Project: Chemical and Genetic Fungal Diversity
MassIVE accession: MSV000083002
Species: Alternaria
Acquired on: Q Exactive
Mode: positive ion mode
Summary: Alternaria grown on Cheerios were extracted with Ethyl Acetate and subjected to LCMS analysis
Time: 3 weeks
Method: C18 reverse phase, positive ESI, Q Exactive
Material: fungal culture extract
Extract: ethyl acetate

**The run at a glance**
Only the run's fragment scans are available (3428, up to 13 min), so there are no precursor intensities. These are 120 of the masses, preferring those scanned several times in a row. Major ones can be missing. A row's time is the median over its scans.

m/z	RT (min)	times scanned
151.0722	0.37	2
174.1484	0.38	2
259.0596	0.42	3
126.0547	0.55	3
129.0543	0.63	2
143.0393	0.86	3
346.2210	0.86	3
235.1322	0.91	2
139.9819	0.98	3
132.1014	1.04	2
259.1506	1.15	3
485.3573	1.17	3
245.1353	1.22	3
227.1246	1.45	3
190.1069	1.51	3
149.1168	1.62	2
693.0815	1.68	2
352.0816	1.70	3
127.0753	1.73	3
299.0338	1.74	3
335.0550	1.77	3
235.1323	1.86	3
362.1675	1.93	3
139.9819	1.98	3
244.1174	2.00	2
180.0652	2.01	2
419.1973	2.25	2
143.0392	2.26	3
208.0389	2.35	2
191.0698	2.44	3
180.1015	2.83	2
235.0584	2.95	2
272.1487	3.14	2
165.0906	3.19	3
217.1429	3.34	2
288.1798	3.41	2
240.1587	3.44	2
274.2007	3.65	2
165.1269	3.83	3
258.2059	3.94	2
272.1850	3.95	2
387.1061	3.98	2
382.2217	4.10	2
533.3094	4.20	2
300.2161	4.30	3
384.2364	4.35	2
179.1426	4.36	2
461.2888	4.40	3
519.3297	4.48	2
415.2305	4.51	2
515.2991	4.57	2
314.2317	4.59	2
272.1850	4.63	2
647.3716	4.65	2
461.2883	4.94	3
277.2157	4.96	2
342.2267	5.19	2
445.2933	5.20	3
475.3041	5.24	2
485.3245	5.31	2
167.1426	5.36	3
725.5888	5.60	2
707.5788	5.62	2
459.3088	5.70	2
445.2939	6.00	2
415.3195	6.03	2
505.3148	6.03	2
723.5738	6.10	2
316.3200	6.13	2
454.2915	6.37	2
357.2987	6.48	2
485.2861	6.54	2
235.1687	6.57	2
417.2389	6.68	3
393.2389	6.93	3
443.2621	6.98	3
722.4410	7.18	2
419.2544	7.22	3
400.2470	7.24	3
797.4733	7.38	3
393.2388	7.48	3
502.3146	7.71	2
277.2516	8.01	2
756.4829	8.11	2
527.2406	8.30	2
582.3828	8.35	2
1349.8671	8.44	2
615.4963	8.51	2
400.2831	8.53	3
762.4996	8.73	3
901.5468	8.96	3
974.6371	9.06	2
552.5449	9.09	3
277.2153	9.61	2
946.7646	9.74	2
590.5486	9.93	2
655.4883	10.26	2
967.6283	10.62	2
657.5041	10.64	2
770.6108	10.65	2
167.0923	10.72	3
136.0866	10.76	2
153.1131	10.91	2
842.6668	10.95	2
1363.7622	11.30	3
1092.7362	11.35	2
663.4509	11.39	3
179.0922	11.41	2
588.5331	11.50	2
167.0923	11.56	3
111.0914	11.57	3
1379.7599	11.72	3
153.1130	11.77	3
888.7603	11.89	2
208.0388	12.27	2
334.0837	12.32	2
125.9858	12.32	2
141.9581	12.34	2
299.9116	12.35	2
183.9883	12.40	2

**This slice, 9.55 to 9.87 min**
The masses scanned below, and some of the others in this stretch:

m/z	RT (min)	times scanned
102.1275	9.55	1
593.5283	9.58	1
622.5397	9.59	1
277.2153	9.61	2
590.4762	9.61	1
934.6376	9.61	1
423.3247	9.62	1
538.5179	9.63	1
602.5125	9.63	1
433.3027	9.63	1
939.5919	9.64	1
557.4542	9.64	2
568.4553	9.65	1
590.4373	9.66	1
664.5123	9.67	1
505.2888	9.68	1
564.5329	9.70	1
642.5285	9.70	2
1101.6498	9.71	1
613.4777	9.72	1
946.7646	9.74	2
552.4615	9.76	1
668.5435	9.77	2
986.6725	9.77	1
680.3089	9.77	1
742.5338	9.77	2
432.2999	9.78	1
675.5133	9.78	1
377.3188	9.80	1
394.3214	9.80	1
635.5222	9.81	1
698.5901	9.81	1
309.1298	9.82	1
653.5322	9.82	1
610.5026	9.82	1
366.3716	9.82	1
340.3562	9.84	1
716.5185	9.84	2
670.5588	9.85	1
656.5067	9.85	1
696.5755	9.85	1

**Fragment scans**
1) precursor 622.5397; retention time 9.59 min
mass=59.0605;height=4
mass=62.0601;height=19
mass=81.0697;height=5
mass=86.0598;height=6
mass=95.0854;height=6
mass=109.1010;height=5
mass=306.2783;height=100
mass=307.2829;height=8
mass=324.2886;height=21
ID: Composition C38H72NO5+; not identified further. (p = 0.95). Likely class: Fatty Acyls.
Assigned peaks: 62.0601 C2H8NO+; 81.0697 C6H9+; 86.0598 C4H8NO+; 95.0854 C7H11+; 109.1010 C8H13+; 306.2783 C20H36NO+; 324.2886 C20H38NO2+

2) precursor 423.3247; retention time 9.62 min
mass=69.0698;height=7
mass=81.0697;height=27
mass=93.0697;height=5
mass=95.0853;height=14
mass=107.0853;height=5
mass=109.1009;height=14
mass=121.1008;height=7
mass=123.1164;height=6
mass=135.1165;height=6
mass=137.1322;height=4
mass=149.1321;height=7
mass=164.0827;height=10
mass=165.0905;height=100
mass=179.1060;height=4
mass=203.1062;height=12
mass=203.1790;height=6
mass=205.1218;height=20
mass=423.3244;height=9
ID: Composition C29H43O2+; not identified further. (p = 1.00). Likely class: Prenol lipids.
Assigned peaks: 69.0698 C5H9+; 81.0697 C6H9+; 93.0697 C7H9+; 95.0853 C7H11+; 107.0853 C8H11+; 109.1009 C8H13+; 135.1165 C10H15+; 137.1322 C10H17+; 149.1321 C11H17+; 164.0827 C10H12O2+•; 165.0905 C10H13O2+; 179.1060 C11H15O2+; 203.1062 C13H15O2+; 203.1790 C15H23+; 205.1218 C13H17O2+; 423.3244 precursor

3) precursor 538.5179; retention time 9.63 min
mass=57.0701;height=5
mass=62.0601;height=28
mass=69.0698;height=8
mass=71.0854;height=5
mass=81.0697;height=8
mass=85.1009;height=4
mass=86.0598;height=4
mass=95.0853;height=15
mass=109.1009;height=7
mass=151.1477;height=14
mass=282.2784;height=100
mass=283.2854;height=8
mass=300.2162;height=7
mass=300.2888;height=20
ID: C34H68NO3+; most likely C34H67NO3 as [M+H]+. No structure assigned. (p = 0.91). Likely class: Fatty Acyls.
Assigned peaks: 57.0701 C4H9+; 62.0601 C2H8NO+; 69.0698 C5H9+; 71.0854 C5H11+; 81.0697 C6H9+; 85.1009 C6H13+; 86.0598 C4H8NO+; 95.0853 C7H11+; 109.1009 C8H13+; 151.1477 C11H19+; 282.2784 C18H36NO+; 300.2888 C18H38NO2+
Chance of each structure for C34H67NO3 [M+H]+: 2-(hexadecanoylamino)ethyl hexadecanoate, CCCCCCCCCCCCCCCC(=O)NCCOC(=O)CCCCCCCCCCCCCCC, p=14%; N-hexadecanoyl-N-(2-hydroxyethyl)hexadecanamide, CCCCCCCCCCCCCCCC(=O)N(CCO)C(=O)CCCCCCCCCCCCCCC, p=14%; 2-(2-heptylnonanoylamino)ethyl 2-hexyldecanoate, CCCCCCCCC(CCCCCC)C(=O)OCCNC(=O)C(CCCCCCC)CCCCCCC, p=4%; none of these, p=68%

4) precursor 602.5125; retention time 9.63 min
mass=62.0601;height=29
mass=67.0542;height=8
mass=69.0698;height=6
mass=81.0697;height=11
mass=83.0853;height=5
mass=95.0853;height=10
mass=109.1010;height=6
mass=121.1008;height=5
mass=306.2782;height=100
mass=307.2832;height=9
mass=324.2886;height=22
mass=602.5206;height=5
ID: Best ion formula, uncertain: C38H68NO4+. (p = 0.85).
Assigned peaks: 62.0601 C2H8NO+; 67.0542 C5H7+; 69.0698 C5H9+; 81.0697 C6H9+; 83.0853 C6H11+; 95.0853 C7H11+; 109.1010 C8H13+; 306.2782 C20H36NO+; 324.2886 C20H38NO2+

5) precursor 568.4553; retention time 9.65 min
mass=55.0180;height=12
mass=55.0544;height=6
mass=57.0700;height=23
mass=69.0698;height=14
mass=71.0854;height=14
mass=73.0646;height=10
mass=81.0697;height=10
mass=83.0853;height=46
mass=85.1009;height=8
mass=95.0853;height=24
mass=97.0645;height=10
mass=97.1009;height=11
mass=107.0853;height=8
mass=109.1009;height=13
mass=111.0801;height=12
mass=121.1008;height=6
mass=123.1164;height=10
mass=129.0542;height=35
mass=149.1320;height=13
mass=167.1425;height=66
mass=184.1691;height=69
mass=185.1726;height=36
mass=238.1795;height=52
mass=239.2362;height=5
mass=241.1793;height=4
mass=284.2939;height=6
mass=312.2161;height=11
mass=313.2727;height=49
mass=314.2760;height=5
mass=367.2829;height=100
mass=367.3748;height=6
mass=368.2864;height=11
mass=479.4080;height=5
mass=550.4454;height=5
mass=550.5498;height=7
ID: Best ion formula, uncertain: C33H62NO6+. (p = 0.83).
Assigned peaks: 55.0180 C3H3O+; 55.0544 C4H7+; 57.0700 C4H9+; 69.0698 C5H9+; 71.0854 C5H11+; 73.0646 C4H9O+; 81.0697 C6H9+; 83.0853 C6H11+; 85.1009 C6H13+; 95.0853 C7H11+; 97.0645 C6H9O+; 97.1009 C7H13+; 107.0853 C8H11+; 109.1009 C8H13+; 111.0801 C7H11O+; 129.0542 C6H9O3+; 149.1320 C11H17+; 167.1425 C11H19O+; 184.1691 C11H22NO+; 238.1795 C14H24NO2+; 239.2362 C16H31O+; 241.1793 C14H25O3+; 284.2939 C18H38NO+; 312.2161 C17H30NO4+; 313.2727 C19H37O3+; 367.2829 C22H39O4+; 479.4080 C30H55O4+; 550.4454 C33H60NO5+

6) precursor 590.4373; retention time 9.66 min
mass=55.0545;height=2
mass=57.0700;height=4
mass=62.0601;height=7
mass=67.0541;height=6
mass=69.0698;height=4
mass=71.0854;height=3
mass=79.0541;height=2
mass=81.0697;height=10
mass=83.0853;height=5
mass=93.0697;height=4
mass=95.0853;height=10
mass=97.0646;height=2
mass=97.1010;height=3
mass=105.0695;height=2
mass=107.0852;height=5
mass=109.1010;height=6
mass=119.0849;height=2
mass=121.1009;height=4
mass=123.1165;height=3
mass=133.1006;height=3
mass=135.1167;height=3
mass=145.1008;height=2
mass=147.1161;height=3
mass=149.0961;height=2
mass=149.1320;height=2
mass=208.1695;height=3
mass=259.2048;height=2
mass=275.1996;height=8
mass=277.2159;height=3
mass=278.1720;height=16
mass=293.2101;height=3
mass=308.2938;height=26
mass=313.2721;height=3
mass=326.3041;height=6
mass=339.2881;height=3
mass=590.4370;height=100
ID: Best ion formula, uncertain: C33H61NNaO6+. Another ion of the same compound would help confirm this. (p = 0.81).
Assigned peaks: 55.0545 C4H7+; 57.0700 C4H9+; 62.0601 C2H8NO+; 67.0541 C5H7+; 69.0698 C5H9+; 71.0854 C5H11+; 79.0541 C6H7+; 81.0697 C6H9+; 83.0853 C6H11+; 93.0697 C7H9+; 95.0853 C7H11+; 97.0646 C6H9O+; 97.1010 C7H13+; 105.0695 C8H9+; 107.0852 C8H11+; 109.1010 C8H13+; 119.0849 C9H11+; 133.1006 C10H13+; 135.1167 C10H15+; 145.1008 C11H13+; 147.1161 C11H15+; 149.0961 C10H13O+; 149.1320 C11H17+; 208.1695 C13H22NO+; 259.2048 C18H27O+; 275.1996 C18H27O2+; 277.2159 C18H29O2+; 278.1720 C14H25NNaO3+; 293.2101 C18H29O3+; 308.2938 C20H38NO+; 313.2721 C19H37O3+; 326.3041 C20H40NO2+; 339.2881 C21H39O3+; 590.4370 precursor

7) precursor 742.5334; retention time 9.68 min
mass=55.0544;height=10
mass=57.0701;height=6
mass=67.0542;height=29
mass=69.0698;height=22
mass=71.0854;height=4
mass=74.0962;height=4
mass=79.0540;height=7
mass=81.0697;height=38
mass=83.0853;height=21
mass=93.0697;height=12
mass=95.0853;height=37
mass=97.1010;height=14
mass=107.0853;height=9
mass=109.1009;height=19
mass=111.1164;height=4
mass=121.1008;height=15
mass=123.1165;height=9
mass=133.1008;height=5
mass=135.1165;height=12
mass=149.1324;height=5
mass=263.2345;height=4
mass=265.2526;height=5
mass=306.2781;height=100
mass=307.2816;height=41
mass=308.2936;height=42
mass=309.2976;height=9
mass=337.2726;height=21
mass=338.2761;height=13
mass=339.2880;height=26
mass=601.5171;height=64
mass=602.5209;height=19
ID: [M+H]+ of PE 36:3, C41H76NO8P (rule-based lipid annotation).
Assigned peaks: 55.0544 C4H7+; 57.0701 C4H9+; 67.0542 C5H7+; 69.0698 C5H9+; 71.0854 C5H11+; 74.0962 C4H12N+; 79.0540 C6H7+; 81.0697 C6H9+; 83.0853 C6H11+; 93.0697 C7H9+; 95.0853 C7H11+; 97.1010 C7H13+; 107.0853 C8H11+; 109.1009 C8H13+; 111.1164 C8H15+; 133.1008 C10H13+; 135.1165 C10H15+; 149.1324 C11H17+; 265.2526 C18H33O+; 306.2781 C20H36NO+; 308.2936 C20H38NO+; 337.2726 C21H37O3+; 339.2880 C21H39O3+; 601.5171 C39H69O4+

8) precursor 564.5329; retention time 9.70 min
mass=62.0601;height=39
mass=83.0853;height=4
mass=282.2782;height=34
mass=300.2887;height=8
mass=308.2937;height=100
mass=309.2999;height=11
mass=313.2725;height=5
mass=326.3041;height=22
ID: C36H70NO3+; most likely C36H69NO3 as [M+H]+. No structure assigned. (p = 0.92). Likely class: Fatty Acyls.
Assigned peaks: 62.0601 C2H8NO+; 83.0853 C6H11+; 282.2782 C18H36NO+; 300.2887 C18H38NO2+; 308.2937 C20H38NO+; 313.2725 C19H37O3+; 326.3041 C20H40NO2+
Chance of each structure for C36H69NO3 [M+H]+: N-hexadecanoyl-N-(2-hydroxyethyl)octadec-9-enamide, CCCCCCCCC=CCCCCCCCC(=O)N(CCO)C(=O)CCCCCCCCCCCCCCC, p=19%; CCCCCCCCC=CCCCCCCCC(=O)NCCOC(=O)CCCCCCCCCCCCCCC (in silico), p=10%; CCCCCCCCC=CCCCCCCCC(=O)OCCNC(=O)CCCCCCCCCCCCCCC (in silico), p=7%; none of these, p=64%

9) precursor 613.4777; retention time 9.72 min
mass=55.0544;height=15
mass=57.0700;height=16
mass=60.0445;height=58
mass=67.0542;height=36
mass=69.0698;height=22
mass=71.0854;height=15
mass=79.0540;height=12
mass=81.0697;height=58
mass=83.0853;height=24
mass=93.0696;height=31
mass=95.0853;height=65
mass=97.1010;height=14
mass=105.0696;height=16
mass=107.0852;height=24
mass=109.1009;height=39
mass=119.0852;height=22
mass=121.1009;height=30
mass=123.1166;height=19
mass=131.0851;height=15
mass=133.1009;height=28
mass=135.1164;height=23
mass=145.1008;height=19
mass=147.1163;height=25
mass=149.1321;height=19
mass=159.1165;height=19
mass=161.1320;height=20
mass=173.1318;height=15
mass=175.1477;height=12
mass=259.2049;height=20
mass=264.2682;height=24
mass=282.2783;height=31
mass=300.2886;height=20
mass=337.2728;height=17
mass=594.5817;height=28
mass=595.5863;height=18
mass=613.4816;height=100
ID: C39H65O5+; most likely C39H64O5 as [M+H]+. No structure assigned. (p = 0.92). Likely class: Glycerolipids.
Assigned peaks: 55.0544 C4H7+; 57.0700 C4H9+; 67.0542 C5H7+; 69.0698 C5H9+; 71.0854 C5H11+; 79.0540 C6H7+; 81.0697 C6H9+; 83.0853 C6H11+; 93.0696 C7H9+; 95.0853 C7H11+; 97.1010 C7H13+; 105.0696 C8H9+; 107.0852 C8H11+; 109.1009 C8H13+; 119.0852 C9H11+; 131.0851 C10H11+; 133.1009 C10H13+; 135.1164 C10H15+; 145.1008 C11H13+; 147.1163 C11H15+; 149.1321 C11H17+; 159.1165 C12H15+; 161.1320 C12H17+; 173.1318 C13H17+; 175.1477 C13H19+; 259.2049 C18H27O+; 337.2728 C21H37O3+; 613.4816 precursor

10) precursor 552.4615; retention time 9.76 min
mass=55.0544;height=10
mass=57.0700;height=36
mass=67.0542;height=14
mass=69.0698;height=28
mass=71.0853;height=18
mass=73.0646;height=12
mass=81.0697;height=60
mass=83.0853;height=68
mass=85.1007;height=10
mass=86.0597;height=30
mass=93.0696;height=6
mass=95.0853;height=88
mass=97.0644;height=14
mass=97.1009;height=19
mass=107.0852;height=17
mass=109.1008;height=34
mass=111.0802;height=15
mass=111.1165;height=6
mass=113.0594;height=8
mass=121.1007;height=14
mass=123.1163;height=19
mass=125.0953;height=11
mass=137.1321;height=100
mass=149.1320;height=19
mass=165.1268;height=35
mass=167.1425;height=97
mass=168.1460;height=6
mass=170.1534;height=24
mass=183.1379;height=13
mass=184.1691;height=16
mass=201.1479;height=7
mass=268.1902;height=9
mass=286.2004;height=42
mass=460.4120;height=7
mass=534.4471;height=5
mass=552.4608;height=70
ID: Best ion formula, uncertain: C33H62NO5+. (p = 0.59).
Assigned peaks: 55.0544 C4H7+; 57.0700 C4H9+; 67.0542 C5H7+; 69.0698 C5H9+; 71.0853 C5H11+; 73.0646 C4H9O+; 81.0697 C6H9+; 83.0853 C6H11+; 85.1007 C6H13+; 86.0597 C4H8NO+; 93.0696 C7H9+; 95.0853 C7H11+; 97.0644 C6H9O+; 97.1009 C7H13+; 107.0852 C8H11+; 109.1008 C8H13+; 111.0802 C7H11O+; 111.1165 C8H15+; 113.0594 C6H9O2+; 125.0953 C8H13O+; 137.1321 C10H17+; 149.1320 C11H17+; 165.1268 C11H17O+; 167.1425 C11H19O+; 170.1534 C10H20NO+; 183.1379 C11H19O2+; 184.1691 C11H22NO+; 201.1479 C11H21O3+; 268.1902 C15H26NO3+; 286.2004 C15H28NO4+; 460.4120 C30H54NO2+; 552.4608 precursor

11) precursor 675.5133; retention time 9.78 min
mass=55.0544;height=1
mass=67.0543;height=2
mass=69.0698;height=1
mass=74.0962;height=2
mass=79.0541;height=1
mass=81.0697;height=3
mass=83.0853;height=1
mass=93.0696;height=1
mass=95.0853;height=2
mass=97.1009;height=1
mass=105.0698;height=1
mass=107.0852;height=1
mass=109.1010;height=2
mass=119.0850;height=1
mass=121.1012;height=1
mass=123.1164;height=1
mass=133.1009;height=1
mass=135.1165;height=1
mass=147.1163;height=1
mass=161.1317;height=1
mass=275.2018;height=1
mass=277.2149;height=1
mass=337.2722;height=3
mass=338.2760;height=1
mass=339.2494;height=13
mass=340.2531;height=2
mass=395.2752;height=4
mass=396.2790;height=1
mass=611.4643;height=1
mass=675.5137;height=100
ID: Best ion formula, uncertain: C39H72NaO7+.
Assigned peaks: 55.0544 C4H7+; 67.0543 C5H7+; 69.0698 C5H9+; 79.0541 C6H7+; 81.0697 C6H9+; 83.0853 C6H11+; 93.0696 C7H9+; 95.0853 C7H11+; 97.1009 C7H13+; 105.0698 C8H9+; 107.0852 C8H11+; 109.1010 C8H13+; 119.0850 C9H11+; 133.1009 C10H13+; 135.1165 C10H15+; 147.1163 C11H15+; 161.1317 C12H17+; 277.2149 C18H29O2+; 337.2722 C21H37O3+; 339.2494 C18H36NaO4+; 395.2752 C21H40NaO5+; 675.5137 precursor

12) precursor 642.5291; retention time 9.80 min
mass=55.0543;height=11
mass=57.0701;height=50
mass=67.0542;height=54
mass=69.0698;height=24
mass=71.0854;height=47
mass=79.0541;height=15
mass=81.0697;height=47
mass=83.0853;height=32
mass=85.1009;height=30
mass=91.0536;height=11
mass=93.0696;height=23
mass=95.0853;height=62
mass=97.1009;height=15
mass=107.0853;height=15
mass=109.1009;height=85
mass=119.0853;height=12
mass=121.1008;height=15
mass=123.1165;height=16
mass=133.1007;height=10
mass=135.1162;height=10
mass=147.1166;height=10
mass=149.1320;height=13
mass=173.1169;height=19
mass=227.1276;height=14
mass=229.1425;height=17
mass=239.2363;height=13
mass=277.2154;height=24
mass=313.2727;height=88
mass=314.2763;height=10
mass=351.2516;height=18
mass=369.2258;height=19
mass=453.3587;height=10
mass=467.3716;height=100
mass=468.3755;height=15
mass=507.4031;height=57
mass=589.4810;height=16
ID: Best ion formula, uncertain: C37H72NO7+. (p = 0.69).
Assigned peaks: 55.0543 C4H7+; 57.0701 C4H9+; 67.0542 C5H7+; 69.0698 C5H9+; 71.0854 C5H11+; 79.0541 C6H7+; 81.0697 C6H9+; 83.0853 C6H11+; 85.1009 C6H13+; 91.0536 C7H7+; 93.0696 C7H9+; 95.0853 C7H11+; 97.1009 C7H13+; 107.0853 C8H11+; 109.1009 C8H13+; 119.0853 C9H11+; 133.1007 C10H13+; 135.1162 C10H15+; 147.1166 C11H15+; 149.1320 C11H17+; 173.1169 C9H17O3+; 227.1276 C12H19O4+; 229.1425 C12H21O4+; 239.2363 C16H31O+; 277.2154 C18H29O2+; 313.2727 C19H37O3+; 351.2516 C21H35O4+; 467.3716 C28H51O5+; 589.4810 C37H65O5+

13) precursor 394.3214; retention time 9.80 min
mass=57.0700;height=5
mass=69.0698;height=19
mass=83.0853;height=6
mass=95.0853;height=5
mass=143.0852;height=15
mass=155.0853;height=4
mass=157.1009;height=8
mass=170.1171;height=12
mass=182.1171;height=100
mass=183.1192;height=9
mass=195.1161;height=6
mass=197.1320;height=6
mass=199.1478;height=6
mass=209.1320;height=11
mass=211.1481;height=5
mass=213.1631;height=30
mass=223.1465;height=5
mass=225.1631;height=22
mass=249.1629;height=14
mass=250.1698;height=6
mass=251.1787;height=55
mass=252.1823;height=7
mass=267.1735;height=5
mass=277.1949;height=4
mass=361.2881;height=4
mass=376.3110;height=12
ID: Neutral losses: H2O to 376.3110. Fragments with one fitting formula: 170.1171 C9H16NO2+, 157.1009 C12H13+, 143.0852 C11H11+, 83.0853 C6H11+, 69.0698 C5H9+, 57.0700 C4H9+. Formula: undetermined. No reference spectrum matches.

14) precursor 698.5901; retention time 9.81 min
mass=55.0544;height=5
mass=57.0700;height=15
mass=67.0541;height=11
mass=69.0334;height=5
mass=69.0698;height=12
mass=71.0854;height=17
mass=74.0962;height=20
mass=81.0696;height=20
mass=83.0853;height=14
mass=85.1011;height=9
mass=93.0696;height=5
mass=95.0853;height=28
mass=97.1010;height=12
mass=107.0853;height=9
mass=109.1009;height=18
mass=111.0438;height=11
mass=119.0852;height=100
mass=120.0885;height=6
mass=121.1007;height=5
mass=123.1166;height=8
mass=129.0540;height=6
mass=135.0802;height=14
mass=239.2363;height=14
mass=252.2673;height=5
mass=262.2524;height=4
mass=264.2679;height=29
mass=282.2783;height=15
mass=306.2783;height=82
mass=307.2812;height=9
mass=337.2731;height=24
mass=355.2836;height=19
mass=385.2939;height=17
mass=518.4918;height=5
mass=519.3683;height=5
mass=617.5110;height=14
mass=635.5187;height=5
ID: Ranked ion formulas (unconfirmed): C41H80NO7+ 0.89. If right, neutral C41H79NO7, [M+H]+. Under C41H80NO7+: fragment formulas: 617.5110 C39H69O5+, 518.4918 C34H64NO2+, 385.2939 C22H41O5+, 355.2836 C21H39O4+, 337.2731 C21H37O3+, 306.2783 C20H36NO+, 282.2783 C18H36NO+, 264.2679 C18H34N+, 262.2524 C18H32N+, 252.2673 C17H34N+, 239.2363 C16H31O+, 135.0802 C9H11O+, 129.0540 C6H9O3+, 119.0852 C9H11+, 111.0438 C6H7O2+, 109.1009 C8H13+, 107.0853 C8H11+, 97.1010 C7H13+, 95.0853 C7H11+, 93.0696 C7H9+, 85.1011 C6H13+, 83.0853 C6H11+, 81.0696 C6H9+, 74.0962 C4H12N+, 71.0854 C5H11+, 69.0698 C5H9+, 69.0334 C4H5O+, 67.0541 C5H7+, 57.0700 C4H9+, 55.0544 C4H7+. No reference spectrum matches.

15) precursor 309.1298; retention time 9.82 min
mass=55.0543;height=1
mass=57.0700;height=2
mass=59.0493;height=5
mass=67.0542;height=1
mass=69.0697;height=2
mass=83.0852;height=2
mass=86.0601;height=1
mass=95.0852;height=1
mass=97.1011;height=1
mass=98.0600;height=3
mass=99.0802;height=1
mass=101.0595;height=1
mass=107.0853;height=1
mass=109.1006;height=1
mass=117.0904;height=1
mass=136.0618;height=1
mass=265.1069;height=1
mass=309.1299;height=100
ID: Best ion formula, uncertain: C14H22NaO6+. (p = 0.70).
Assigned peaks: 55.0543 C4H7+; 57.0700 C4H9+; 59.0493 C3H7O+; 67.0542 C5H7+; 69.0697 C5H9+; 83.0852 C6H11+; 95.0852 C7H11+; 97.1011 C7H13+; 99.0802 C6H11O+; 101.0595 C5H9O2+; 107.0853 C8H11+; 109.1006 C8H13+; 117.0904 C6H13O2+; 309.1299 precursor

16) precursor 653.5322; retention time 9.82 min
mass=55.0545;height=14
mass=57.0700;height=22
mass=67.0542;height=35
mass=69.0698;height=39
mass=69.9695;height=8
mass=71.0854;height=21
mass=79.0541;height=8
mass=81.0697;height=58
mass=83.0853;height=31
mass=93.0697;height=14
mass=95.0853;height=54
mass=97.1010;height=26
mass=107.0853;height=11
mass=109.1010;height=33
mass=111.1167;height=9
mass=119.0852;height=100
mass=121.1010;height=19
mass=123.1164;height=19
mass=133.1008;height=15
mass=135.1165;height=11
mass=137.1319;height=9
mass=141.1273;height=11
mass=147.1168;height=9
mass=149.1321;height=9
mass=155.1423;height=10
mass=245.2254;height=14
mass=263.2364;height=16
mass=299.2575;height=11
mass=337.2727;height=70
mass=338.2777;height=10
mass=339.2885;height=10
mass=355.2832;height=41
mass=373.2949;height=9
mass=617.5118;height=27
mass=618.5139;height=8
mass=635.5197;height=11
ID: Best ion formula, uncertain: C39H73O7+.
Assigned peaks: 55.0545 C4H7+; 57.0700 C4H9+; 67.0542 C5H7+; 69.0698 C5H9+; 71.0854 C5H11+; 79.0541 C6H7+; 81.0697 C6H9+; 83.0853 C6H11+; 93.0697 C7H9+; 95.0853 C7H11+; 97.1010 C7H13+; 107.0853 C8H11+; 109.1010 C8H13+; 111.1167 C8H15+; 119.0852 C9H11+; 133.1008 C10H13+; 135.1165 C10H15+; 137.1319 C10H17+; 141.1273 C9H17O+; 147.1168 C11H15+; 149.1321 C11H17+; 155.1423 C10H19O+; 245.2254 C18H29+; 263.2364 C18H31O+; 299.2575 C18H35O3+; 337.2727 C21H37O3+; 339.2885 C21H39O3+; 355.2832 C21H39O4+; 373.2949 C21H41O5+; 617.5118 C39H69O5+

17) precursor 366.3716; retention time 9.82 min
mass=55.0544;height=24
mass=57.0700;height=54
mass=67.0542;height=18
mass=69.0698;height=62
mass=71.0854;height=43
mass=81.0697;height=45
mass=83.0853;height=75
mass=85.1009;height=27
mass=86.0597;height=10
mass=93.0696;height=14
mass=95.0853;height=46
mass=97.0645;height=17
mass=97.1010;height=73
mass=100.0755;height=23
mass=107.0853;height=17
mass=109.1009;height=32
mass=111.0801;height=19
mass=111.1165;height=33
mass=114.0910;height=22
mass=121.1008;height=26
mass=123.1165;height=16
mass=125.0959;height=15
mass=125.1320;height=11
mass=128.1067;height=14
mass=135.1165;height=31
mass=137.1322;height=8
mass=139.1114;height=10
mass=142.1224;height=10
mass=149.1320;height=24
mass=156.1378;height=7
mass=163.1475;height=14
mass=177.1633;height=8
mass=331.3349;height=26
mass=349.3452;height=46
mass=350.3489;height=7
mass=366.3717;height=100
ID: C24H48NO+; most likely C24H47NO as [M+H]+. No structure assigned. (p = 0.95). Likely class: Fatty Acyls.
Assigned peaks: 55.0544 C4H7+; 57.0700 C4H9+; 67.0542 C5H7+; 69.0698 C5H9+; 71.0854 C5H11+; 81.0697 C6H9+; 83.0853 C6H11+; 85.1009 C6H13+; 86.0597 C4H8NO+; 93.0696 C7H9+; 95.0853 C7H11+; 97.0645 C6H9O+; 97.1010 C7H13+; 100.0755 C5H10NO+; 107.0853 C8H11+; 109.1009 C8H13+; 111.0801 C7H11O+; 111.1165 C8H15+; 114.0910 C6H12NO+; 125.0959 C8H13O+; 125.1320 C9H17+; 128.1067 C7H14NO+; 135.1165 C10H15+; 137.1322 C10H17+; 139.1114 C9H15O+; 142.1224 C8H16NO+; 149.1320 C11H17+; 156.1378 C9H18NO+; 163.1475 C12H19+; 177.1633 C13H21+; 331.3349 C24H43+; 349.3452 C24H45O+; 366.3717 precursor

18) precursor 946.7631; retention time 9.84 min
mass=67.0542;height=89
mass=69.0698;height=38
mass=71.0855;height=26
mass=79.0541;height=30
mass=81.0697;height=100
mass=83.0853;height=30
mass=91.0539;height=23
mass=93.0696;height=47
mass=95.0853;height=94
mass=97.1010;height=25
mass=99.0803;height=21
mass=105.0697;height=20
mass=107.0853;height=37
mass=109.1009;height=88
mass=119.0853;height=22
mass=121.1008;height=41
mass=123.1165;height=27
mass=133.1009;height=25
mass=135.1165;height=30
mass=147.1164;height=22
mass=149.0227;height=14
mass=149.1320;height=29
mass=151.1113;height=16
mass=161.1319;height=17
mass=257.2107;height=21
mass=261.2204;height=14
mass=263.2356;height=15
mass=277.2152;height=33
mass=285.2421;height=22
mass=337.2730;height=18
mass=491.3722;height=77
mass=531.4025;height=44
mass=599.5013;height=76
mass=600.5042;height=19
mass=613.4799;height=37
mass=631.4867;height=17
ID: Best ion formula, uncertain: C57H104NO9+.
Assigned peaks: 67.0542 C5H7+; 69.0698 C5H9+; 71.0855 C5H11+; 79.0541 C6H7+; 81.0697 C6H9+; 83.0853 C6H11+; 91.0539 C7H7+; 93.0696 C7H9+; 95.0853 C7H11+; 97.1010 C7H13+; 99.0803 C6H11O+; 105.0697 C8H9+; 107.0853 C8H11+; 109.1009 C8H13+; 119.0853 C9H11+; 133.1009 C10H13+; 135.1165 C10H15+; 147.1164 C11H15+; 149.0227 C8H5O3+; 149.1320 C11H17+; 151.1113 C10H15O+; 161.1319 C12H17+; 257.2107 C15H29O3+; 261.2204 C18H29O+; 263.2356 C18H31O+; 277.2152 C18H29O2+; 285.2421 C17H33O3+; 337.2730 C21H37O3+; 491.3722 C30H51O5+; 531.4025 C33H55O5+; 599.5013 C39H67O4+; 613.4799 C39H65O5+

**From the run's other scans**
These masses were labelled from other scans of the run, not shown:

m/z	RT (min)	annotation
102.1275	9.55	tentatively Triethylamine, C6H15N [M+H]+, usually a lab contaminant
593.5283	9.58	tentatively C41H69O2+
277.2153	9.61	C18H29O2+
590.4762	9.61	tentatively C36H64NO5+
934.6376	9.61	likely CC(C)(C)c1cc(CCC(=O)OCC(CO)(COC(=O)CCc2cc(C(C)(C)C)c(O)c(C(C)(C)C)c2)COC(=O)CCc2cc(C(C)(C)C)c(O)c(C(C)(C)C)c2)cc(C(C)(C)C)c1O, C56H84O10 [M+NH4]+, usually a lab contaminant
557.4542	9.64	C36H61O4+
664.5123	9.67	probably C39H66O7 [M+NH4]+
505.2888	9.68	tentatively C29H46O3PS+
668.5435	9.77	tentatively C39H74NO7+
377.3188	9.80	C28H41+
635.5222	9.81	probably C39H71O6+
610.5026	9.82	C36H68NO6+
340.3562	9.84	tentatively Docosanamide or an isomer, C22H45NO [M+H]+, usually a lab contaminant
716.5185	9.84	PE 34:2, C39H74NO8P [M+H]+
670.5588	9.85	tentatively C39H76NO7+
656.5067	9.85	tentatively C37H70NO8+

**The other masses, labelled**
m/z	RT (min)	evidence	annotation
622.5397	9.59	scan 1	C38H72NO5+
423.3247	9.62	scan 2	C29H43O2+
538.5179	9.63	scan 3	probably C34H67NO3 [M+H]+
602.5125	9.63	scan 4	tentatively C38H68NO4+
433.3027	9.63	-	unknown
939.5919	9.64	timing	probably [M+Na]+ of the molecule that gives 934.6376 (C56H84O10), usually a lab contaminant
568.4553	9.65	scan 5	tentatively C33H62NO6+
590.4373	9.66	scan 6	tentatively C33H61NNaO6+
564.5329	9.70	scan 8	probably C36H69NO3 [M+H]+
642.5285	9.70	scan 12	tentatively C37H72NO7+
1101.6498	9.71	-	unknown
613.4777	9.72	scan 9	probably C39H64O5 [M+H]+
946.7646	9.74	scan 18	tentatively C57H104NO9+
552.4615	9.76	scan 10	tentatively C33H62NO5+
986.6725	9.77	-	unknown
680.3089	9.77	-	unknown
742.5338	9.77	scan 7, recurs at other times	PE 36:3, C41H76NO8P [M+H]+ (perhaps background, or a peak's tail)
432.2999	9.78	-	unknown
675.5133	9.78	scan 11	tentatively C39H72NaO7+
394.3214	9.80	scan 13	unknown
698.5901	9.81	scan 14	unknown
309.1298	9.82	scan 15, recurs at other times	tentatively C14H22NaO6+ (perhaps background, or a peak's tail)
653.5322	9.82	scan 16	tentatively C39H73O7+
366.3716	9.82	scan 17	probably C24H47NO [M+H]+
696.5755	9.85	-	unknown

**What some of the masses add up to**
- At 9.61 min, 2 masses probably come from one molecule, likely CC(C)(C)c1cc(CCC(=O)OCC(CO)(COC(=O)CCc2cc(C(C)(C)C)c(O)c(C(C)(C)C)c2)COC(=O)CCc2cc(C(C)(C)C)c(O)c(C(C)(C)C)c2)cc(C(C)(C)C)c1O (C56H84O10), usually a lab contaminant: 934.6376 [M+NH4]+ and 939.5919 [M+Na]+.